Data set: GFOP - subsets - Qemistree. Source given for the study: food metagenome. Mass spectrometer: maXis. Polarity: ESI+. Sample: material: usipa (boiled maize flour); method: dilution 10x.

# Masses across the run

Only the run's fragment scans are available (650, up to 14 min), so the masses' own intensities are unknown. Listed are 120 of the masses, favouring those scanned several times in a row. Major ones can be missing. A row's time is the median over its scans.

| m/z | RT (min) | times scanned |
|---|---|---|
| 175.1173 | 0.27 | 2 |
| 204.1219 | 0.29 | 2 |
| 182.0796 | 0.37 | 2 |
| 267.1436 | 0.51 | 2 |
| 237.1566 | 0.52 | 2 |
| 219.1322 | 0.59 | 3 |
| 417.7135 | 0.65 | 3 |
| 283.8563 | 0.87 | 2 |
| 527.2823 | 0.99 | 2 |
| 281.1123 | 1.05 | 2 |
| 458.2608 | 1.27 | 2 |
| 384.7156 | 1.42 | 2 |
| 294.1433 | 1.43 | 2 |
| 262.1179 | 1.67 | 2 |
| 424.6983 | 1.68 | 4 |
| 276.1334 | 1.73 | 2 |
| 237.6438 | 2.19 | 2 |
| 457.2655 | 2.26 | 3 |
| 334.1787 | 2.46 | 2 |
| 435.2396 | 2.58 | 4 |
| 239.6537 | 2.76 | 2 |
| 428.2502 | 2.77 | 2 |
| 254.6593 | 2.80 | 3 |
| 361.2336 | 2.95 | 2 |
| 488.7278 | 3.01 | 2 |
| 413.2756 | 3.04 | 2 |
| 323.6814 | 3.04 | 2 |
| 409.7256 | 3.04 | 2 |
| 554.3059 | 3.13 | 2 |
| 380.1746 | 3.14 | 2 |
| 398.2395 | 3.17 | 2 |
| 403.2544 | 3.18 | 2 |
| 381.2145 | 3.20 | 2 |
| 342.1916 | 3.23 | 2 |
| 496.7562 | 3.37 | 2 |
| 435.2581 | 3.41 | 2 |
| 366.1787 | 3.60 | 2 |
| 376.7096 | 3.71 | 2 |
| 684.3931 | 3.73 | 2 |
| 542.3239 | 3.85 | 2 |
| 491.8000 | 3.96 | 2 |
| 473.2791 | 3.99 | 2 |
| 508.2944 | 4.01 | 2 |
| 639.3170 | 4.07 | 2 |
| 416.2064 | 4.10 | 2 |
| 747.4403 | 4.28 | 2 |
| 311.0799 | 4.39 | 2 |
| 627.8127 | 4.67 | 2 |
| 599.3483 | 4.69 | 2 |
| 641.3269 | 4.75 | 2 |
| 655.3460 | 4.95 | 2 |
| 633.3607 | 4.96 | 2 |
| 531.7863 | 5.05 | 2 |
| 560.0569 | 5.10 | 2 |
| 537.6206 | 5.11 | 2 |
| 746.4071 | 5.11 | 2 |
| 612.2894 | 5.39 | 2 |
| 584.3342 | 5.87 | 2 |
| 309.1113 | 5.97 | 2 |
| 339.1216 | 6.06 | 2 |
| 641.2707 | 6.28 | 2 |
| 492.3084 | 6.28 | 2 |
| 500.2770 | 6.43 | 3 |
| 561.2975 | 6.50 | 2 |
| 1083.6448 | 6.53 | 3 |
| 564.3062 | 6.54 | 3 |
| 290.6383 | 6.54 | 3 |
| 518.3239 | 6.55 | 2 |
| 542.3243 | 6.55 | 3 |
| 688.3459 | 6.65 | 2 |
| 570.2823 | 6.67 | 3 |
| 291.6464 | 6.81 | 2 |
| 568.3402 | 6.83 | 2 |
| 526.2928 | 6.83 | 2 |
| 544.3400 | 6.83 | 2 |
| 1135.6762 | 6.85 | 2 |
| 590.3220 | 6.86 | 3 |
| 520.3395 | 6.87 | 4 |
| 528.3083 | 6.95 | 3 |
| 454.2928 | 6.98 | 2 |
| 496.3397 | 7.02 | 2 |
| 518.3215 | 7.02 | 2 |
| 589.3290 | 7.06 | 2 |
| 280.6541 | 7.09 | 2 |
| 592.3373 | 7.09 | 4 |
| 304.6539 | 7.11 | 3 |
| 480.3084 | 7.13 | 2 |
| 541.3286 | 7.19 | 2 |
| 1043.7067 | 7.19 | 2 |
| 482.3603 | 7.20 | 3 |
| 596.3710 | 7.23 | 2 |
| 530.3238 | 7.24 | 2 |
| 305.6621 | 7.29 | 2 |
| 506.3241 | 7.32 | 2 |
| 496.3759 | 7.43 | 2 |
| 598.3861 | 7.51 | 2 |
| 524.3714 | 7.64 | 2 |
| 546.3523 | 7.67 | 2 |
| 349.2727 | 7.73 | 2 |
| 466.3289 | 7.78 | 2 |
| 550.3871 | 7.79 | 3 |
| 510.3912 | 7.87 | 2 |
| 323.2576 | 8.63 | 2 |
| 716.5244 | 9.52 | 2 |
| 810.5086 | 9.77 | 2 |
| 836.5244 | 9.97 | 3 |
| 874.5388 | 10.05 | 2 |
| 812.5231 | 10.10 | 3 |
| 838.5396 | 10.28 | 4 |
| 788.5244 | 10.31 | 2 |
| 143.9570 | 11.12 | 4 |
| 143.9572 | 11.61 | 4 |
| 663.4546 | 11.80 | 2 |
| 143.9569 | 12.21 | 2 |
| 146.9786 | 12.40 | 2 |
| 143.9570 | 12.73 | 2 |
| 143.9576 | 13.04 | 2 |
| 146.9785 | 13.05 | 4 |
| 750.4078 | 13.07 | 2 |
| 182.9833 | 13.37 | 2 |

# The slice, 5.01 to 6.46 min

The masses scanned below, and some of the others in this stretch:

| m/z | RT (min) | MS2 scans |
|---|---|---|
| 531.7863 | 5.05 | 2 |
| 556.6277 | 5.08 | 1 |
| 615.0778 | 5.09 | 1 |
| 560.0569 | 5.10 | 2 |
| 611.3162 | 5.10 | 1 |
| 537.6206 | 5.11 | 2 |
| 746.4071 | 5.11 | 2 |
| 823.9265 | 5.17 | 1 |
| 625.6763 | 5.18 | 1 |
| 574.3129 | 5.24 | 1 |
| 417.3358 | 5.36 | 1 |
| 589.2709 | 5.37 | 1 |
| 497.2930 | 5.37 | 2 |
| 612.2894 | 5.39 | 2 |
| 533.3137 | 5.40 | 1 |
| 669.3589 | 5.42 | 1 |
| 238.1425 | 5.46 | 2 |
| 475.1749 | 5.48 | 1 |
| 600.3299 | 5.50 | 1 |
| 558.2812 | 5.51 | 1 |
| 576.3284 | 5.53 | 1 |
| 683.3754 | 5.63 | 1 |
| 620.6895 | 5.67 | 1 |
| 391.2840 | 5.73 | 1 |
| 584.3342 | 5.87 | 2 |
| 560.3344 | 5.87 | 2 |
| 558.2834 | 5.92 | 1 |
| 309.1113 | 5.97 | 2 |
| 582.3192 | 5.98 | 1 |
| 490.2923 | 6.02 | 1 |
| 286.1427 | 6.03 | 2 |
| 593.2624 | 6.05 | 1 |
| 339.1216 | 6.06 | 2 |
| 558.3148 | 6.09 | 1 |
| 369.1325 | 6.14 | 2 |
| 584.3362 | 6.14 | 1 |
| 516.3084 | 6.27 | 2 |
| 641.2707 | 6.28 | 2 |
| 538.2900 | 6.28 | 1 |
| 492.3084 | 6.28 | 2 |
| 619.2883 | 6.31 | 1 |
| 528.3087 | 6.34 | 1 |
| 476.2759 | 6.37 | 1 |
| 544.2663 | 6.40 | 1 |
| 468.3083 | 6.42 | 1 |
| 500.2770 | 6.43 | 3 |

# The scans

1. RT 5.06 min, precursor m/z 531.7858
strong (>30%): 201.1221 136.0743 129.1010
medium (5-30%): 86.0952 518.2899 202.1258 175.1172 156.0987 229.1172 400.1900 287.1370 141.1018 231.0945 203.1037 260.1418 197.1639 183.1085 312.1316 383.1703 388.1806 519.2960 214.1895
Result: Fragments with one fitting formula: 141.1018 C7H13N2O+, 86.0952 C5H12N+. Possible markers: 86.0952 (leucine or isoleucine immonium).

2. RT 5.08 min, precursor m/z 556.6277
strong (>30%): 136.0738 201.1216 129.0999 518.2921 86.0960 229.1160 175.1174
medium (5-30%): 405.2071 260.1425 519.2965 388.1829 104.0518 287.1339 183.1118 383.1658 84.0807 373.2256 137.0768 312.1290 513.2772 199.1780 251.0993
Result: Fragments with one fitting formula: 86.0960 C5H12N+, 84.0807 C5H10N+. Possible markers: 86.0960 (leucine or isoleucine immonium).

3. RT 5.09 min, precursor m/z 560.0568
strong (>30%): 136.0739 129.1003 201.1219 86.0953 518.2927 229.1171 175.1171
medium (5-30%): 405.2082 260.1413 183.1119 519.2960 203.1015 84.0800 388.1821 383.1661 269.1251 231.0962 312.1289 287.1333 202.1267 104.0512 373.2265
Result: Fragments with one fitting formula: 86.0953 C5H12N+, 84.0800 C5H10N+. Possible markers: 86.0953 (leucine or isoleucine immonium).

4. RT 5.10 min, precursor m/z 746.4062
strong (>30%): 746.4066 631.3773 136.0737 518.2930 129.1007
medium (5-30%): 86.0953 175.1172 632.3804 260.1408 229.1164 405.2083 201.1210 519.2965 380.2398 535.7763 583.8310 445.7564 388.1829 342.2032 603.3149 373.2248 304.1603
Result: Fragments with one fitting formula: 86.0953 C5H12N+. Possible markers: 86.0953 (leucine or isoleucine immonium).

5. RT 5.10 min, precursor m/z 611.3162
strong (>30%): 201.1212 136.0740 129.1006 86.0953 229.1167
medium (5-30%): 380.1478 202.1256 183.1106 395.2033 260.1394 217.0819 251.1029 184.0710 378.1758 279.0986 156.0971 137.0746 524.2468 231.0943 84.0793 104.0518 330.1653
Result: Fragments with one fitting formula: 86.0953 C5H12N+, 84.0793 C5H10N+.

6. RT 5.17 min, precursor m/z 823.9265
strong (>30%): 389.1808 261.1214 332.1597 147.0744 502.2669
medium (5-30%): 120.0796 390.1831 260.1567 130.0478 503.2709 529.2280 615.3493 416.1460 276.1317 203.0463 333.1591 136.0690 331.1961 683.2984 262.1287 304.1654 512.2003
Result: Fragments with one fitting formula: 147.0744 C5H11N2O3+, 130.0478 C5H8NO3+, 120.0796 C8H10N+. Possible markers: 120.0796 (phenylalanine immonium).

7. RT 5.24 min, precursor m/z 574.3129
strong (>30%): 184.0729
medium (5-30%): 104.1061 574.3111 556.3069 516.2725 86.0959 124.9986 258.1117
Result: Ion C28H49NO9P+, likely [M+H]+ of C28H48NO9P; structure open. Confidence 0.90.
Fragment ions: 574.3111 = C28H49NO9P+ precursor | 124.9986 = C2H6O4P+ | 104.1061 = C5H14NO+ | 86.0959 = C5H12N+

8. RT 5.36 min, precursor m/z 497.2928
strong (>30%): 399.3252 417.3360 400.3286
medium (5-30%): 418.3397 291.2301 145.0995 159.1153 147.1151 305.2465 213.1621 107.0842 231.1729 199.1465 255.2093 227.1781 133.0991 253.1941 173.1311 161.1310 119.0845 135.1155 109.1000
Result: Composition C27H45O6S+; not identified further.

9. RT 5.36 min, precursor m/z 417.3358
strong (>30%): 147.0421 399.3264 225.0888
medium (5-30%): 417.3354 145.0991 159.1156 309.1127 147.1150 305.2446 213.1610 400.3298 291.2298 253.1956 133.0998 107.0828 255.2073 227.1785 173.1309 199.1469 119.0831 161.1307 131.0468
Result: Ion C27H45O3+, likely [M+H-2H2O]+ of C27H48O5; structure open. Confidence 0.84. Class: Steroids and steroid derivatives.
Structure candidates for C27H48O5 [M+H-2H2O]+, most likely first: Latimerol, CC(CCCC(CO)CO)C1CCC2C3C(O)CC4CC(O)CCC4(C)C3CC(O)C12C: 10% | 5beta-Bufol, CC(CCCC(C)(O)CO)C1CCC2C3C(O)CC4CC(O)CCC4(C)C3CC(O)C12C: 4% | not listed: 86%
Fragment ions: 417.3354 = C27H45O3+ precursor | 305.2446 = C20H33O2+ | 291.2298 = C19H31O2+ | 255.2073 = C19H27+ | 227.1785 = C17H23+ | 213.1610 = C16H21+ | 199.1469 = C15H19+ | 173.1309 = C13H17+ | 161.1307 = C12H17+ | 159.1156 = C12H15+ | 147.1150 = C11H15+ | 147.0421 = C9H7O2+ | 145.0991 = C11H13+ | 133.0998 = C10H13+ | 131.0468 = C9H7O+

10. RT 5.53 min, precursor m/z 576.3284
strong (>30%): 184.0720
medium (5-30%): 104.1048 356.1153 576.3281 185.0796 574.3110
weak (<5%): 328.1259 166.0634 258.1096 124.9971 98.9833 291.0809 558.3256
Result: A weak lead: LPC 20:4;O2, C28H50NO9P, [M+H]+. Confidence 0.67.
Fragment ions: 576.3281 = C28H51NO9P+ precursor | 328.1259 = C15H23NO5P+ | 185.0796 = C9H13O4+ | 184.0720 = C5H15NO4P+

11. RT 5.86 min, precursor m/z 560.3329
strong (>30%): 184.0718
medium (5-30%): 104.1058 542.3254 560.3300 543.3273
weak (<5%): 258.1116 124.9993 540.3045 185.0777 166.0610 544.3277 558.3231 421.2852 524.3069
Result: Likely the lipid LPC 20:4;O (C28H50NO8P, [M+H]+). Confidence 0.79.
Fragment ions: 258.1116 = C15H16NO3+ | 184.0718 = C5H15NO4P+ | 124.9993 = C2H6O4P+ | 104.1058 = C5H14NO+

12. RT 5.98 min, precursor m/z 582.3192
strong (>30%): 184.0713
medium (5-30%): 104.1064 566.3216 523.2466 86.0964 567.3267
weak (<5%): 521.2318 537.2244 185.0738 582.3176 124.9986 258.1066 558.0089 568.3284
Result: Best ion formula, uncertain: C30H49NO8P+. Another ion of the same compound would help confirm this. Confidence 0.66.
Fragment ions: 582.3176 = C30H49NO8P+ precursor | 184.0713 = C5H15NO4P+ | 104.1064 = C5H14NO+ | 86.0964 = C5H12N+

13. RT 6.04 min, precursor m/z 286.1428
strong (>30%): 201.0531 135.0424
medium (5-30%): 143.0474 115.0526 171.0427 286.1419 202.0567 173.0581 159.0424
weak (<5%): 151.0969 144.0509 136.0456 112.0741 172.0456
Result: Level 2: Piperine | C17H19NO3 | [M+H]+ | O=C(C=CC=Cc1ccc2c(c1)OCO2)N1CCCCC1 No standard was run, so an isomer is possible. Class: Alkaloids and derivatives.
Fragment ions: 286.1419 = C17H20NO3+ precursor | 201.0531 = C12H9O3+ (piece *C(=O)C=CC=Cc1ccc2c(c1)OCO2) | 173.0581 = C11H9O2+ (piece *C=CC=Cc1ccc2c(c1)OCO2) | 171.0427 = C11H7O2+ | 159.0424 = C10H7O2+ | 143.0474 = C10H7O+ | 135.0424 = C8H7O2+ | 115.0526 = C9H7+ | 112.0741 = C6H10NO+ (piece *C(=O)N1CCCCC1)

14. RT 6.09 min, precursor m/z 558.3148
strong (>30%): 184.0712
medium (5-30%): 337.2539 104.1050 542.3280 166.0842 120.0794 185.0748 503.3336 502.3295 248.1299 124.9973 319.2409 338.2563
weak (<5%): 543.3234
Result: Best ion formula, uncertain: C26H50NNaO8P+. Another ion of the same compound would help confirm this. Confidence 0.77.
Fragment ions: 319.2409 = C24H31+ | 166.0842 = C9H12NO2+ | 120.0794 = C8H10N+ | 104.1050 = C5H14NO+

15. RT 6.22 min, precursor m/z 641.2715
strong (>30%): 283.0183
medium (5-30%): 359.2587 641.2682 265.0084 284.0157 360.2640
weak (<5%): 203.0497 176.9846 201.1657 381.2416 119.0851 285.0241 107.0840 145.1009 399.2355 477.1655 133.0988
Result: A weak lead: LPI 20:5, C29H47O12P, [M+Na]+. Confidence 0.66.

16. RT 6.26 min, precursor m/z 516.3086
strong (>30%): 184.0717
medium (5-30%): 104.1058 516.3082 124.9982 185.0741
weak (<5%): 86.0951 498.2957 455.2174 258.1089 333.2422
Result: LPC 18:4, C26H46NO7P, [M+H]+; lysophosphatidylcholine by its class-specific fragments. The chain is known only by its carbons and double bonds.
Fragment ions: 516.3082 = C26H47NO7P+ precursor | 184.0717 = C5H15NO4P+ | 124.9982 = C2H6O4P+ | 104.1058 = C5H14NO+

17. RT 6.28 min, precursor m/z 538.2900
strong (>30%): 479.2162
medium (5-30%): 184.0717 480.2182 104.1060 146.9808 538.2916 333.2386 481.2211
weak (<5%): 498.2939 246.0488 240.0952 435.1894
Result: Comes out with scan 16, and the two masses fit one molecule, C26H46NO7P, as [M+H]+ there and [M+Na]+ here. So this ion is probably C26H46NNaO7P+.

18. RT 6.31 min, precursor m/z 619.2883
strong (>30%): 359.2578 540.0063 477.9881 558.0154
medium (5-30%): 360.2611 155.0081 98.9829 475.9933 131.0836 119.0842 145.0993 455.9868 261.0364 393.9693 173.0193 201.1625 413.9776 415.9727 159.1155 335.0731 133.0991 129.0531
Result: Comes out with scan 15, and together they fit one molecule, C29H47O12P, as [M+Na]+ there and [M+H]+ here. That would make the ion C29H48O12P+.

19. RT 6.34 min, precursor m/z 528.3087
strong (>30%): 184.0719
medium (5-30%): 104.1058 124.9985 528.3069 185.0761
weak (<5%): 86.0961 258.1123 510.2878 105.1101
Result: lysophosphatidylcholine; LPC 19:5; C27H46NO7P; [M+H]+. The chain is known only by its carbons and double bonds.
Fragment ions: 528.3069 = C27H47NO7P+ precursor | 184.0719 = C5H15NO4P+ | 124.9985 = C2H6O4P+ | 104.1058 = C5H14NO+ | 86.0961 = C5H12N+

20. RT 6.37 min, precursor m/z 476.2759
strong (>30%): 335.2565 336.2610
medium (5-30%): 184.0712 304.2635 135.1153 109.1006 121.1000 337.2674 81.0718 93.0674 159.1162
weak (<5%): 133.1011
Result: Composition C23H43NO7P+; not identified further. Confidence 1.00. Class: Glycerophospholipids.
Fragment ions: 335.2565 = C21H35O3+ | 184.0712 = C5H15NO4P+ | 159.1162 = C12H15+ | 135.1153 = C10H15+ | 121.1000 = C9H13+ | 109.1006 = C8H13+

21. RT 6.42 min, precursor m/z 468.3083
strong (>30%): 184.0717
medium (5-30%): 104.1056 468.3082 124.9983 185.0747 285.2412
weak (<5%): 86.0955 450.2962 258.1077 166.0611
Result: Level 3: LPC 14:0 | C22H46NO7P | [M+H]+. The spectrum gives chain length, not branching or attachment site.
Fragment ions: 468.3082 = C22H47NO7P+ precursor | 285.2412 = C17H33O3+ | 184.0717 = C5H15NO4P+ | 124.9983 = C2H6O4P+ | 104.1056 = C5H14NO+ | 86.0955 = C5H12N+

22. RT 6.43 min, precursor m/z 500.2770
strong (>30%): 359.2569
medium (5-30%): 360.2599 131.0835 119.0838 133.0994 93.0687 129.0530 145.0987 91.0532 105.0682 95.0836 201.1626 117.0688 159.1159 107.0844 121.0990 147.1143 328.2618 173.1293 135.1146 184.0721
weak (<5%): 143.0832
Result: Composition C25H43NO7P+; not identified further. Confidence 1.00. Class: Glycerophospholipids.
Fragment ions: 359.2569 = C23H35O3+ | 328.2618 = C22H34NO+ | 201.1626 = C15H21+ | 184.0721 = C5H15NO4P+ | 159.1159 = C12H15+ | 147.1143 = C11H15+ | 145.0987 = C11H13+ | 143.0832 = C11H11+ | 135.1146 = C10H15+ | 133.0994 = C10H13+ | 131.0835 = C10H11+ | 129.0530 = C6H9O3+ | 121.0990 = C9H13+ | 119.0838 = C9H11+ | 117.0688 = C9H9+ | 107.0844 = C8H11+ | 105.0682 = C8H9+ | 95.0836 = C7H11+ | 93.0687 = C7H9+ | 91.0532 = C7H7+

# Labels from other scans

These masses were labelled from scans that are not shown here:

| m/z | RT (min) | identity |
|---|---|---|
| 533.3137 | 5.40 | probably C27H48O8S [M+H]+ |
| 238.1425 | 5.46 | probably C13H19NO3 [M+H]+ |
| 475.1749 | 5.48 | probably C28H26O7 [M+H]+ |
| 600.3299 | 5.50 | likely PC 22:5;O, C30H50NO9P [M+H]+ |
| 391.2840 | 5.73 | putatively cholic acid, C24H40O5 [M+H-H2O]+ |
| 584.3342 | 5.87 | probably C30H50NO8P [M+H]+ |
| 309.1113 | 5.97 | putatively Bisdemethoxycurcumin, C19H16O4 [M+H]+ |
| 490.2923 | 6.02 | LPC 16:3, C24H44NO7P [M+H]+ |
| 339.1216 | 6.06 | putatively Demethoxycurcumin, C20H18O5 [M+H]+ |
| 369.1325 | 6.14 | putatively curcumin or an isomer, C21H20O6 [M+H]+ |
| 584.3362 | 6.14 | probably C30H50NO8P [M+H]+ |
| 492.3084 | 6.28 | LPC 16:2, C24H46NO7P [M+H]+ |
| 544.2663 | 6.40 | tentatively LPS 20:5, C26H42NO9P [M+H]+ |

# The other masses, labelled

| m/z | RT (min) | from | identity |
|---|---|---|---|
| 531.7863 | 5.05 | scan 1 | no label |
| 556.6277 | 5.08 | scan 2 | no label |
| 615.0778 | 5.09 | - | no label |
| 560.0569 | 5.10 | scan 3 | no label |
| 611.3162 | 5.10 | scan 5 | no label |
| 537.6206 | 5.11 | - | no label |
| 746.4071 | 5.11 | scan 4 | no label |
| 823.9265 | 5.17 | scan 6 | no label |
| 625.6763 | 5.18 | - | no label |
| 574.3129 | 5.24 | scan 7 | probably C28H48NO9P [M+H]+ |
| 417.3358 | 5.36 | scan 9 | probably C27H48O5 [M+H-2H2O]+ |
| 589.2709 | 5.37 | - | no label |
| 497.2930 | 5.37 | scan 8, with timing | probably [M+H-2H2O]+ of the molecule that gives 533.3137 (C27H48O8S) |
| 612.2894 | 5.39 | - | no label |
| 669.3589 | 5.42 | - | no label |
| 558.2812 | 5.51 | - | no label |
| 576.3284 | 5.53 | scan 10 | tentatively LPC 20:4;O2, C28H50NO9P [M+H]+ |
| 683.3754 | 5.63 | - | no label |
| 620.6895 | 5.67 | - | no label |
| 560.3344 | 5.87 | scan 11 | likely LPC 20:4;O, C28H50NO8P [M+H]+ |
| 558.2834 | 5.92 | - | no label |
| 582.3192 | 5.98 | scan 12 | tentatively C30H49NO8P+ |
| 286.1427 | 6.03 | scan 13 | putatively Piperine, C17H19NO3 [M+H]+ |
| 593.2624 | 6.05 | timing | probably [2M+Na]+ of the molecule that gives 286.1427 (putatively Piperine) |
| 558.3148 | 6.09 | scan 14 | tentatively C26H50NNaO8P+ |
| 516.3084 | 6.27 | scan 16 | LPC 18:4, C26H46NO7P [M+H]+ |
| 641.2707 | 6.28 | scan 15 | tentatively LPI 20:5, C29H47O12P [M+Na]+ |
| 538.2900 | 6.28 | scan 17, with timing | probably [M+Na]+ of the molecule that gives 516.3084 (LPC 18:4) |
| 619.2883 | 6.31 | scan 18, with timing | probably [M+H]+ of the molecule that gives 641.2707 (tentatively LPI 20:5) |
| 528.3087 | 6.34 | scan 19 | LPC 19:5, C27H46NO7P [M+H]+ |
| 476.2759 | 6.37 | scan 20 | C23H43NO7P+ |
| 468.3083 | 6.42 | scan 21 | LPC 14:0, C22H46NO7P [M+H]+ |
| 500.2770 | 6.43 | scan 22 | C25H43NO7P+ |

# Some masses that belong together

- At 5.40 min, 2 masses probably come from one molecule, C27H48O8S: 533.3137 [M+H]+ and 497.2930 [M+H-2H2O]+.
- At 6.03 min, 2 masses probably come from one molecule, putatively Piperine (C17H19NO3): 286.1427 [M+H]+ and 593.2624 [2M+Na]+.
- At 6.27 min, 2 masses probably come from one molecule, LPC 18:4 (C26H46NO7P): 516.3084 [M+H]+ and 538.2900 [M+Na]+.
- At 6.28 min, 2 masses probably come from one molecule, tentatively LPI 20:5 (C29H47O12P): 641.2707 [M+Na]+ and 619.2883 [M+H]+.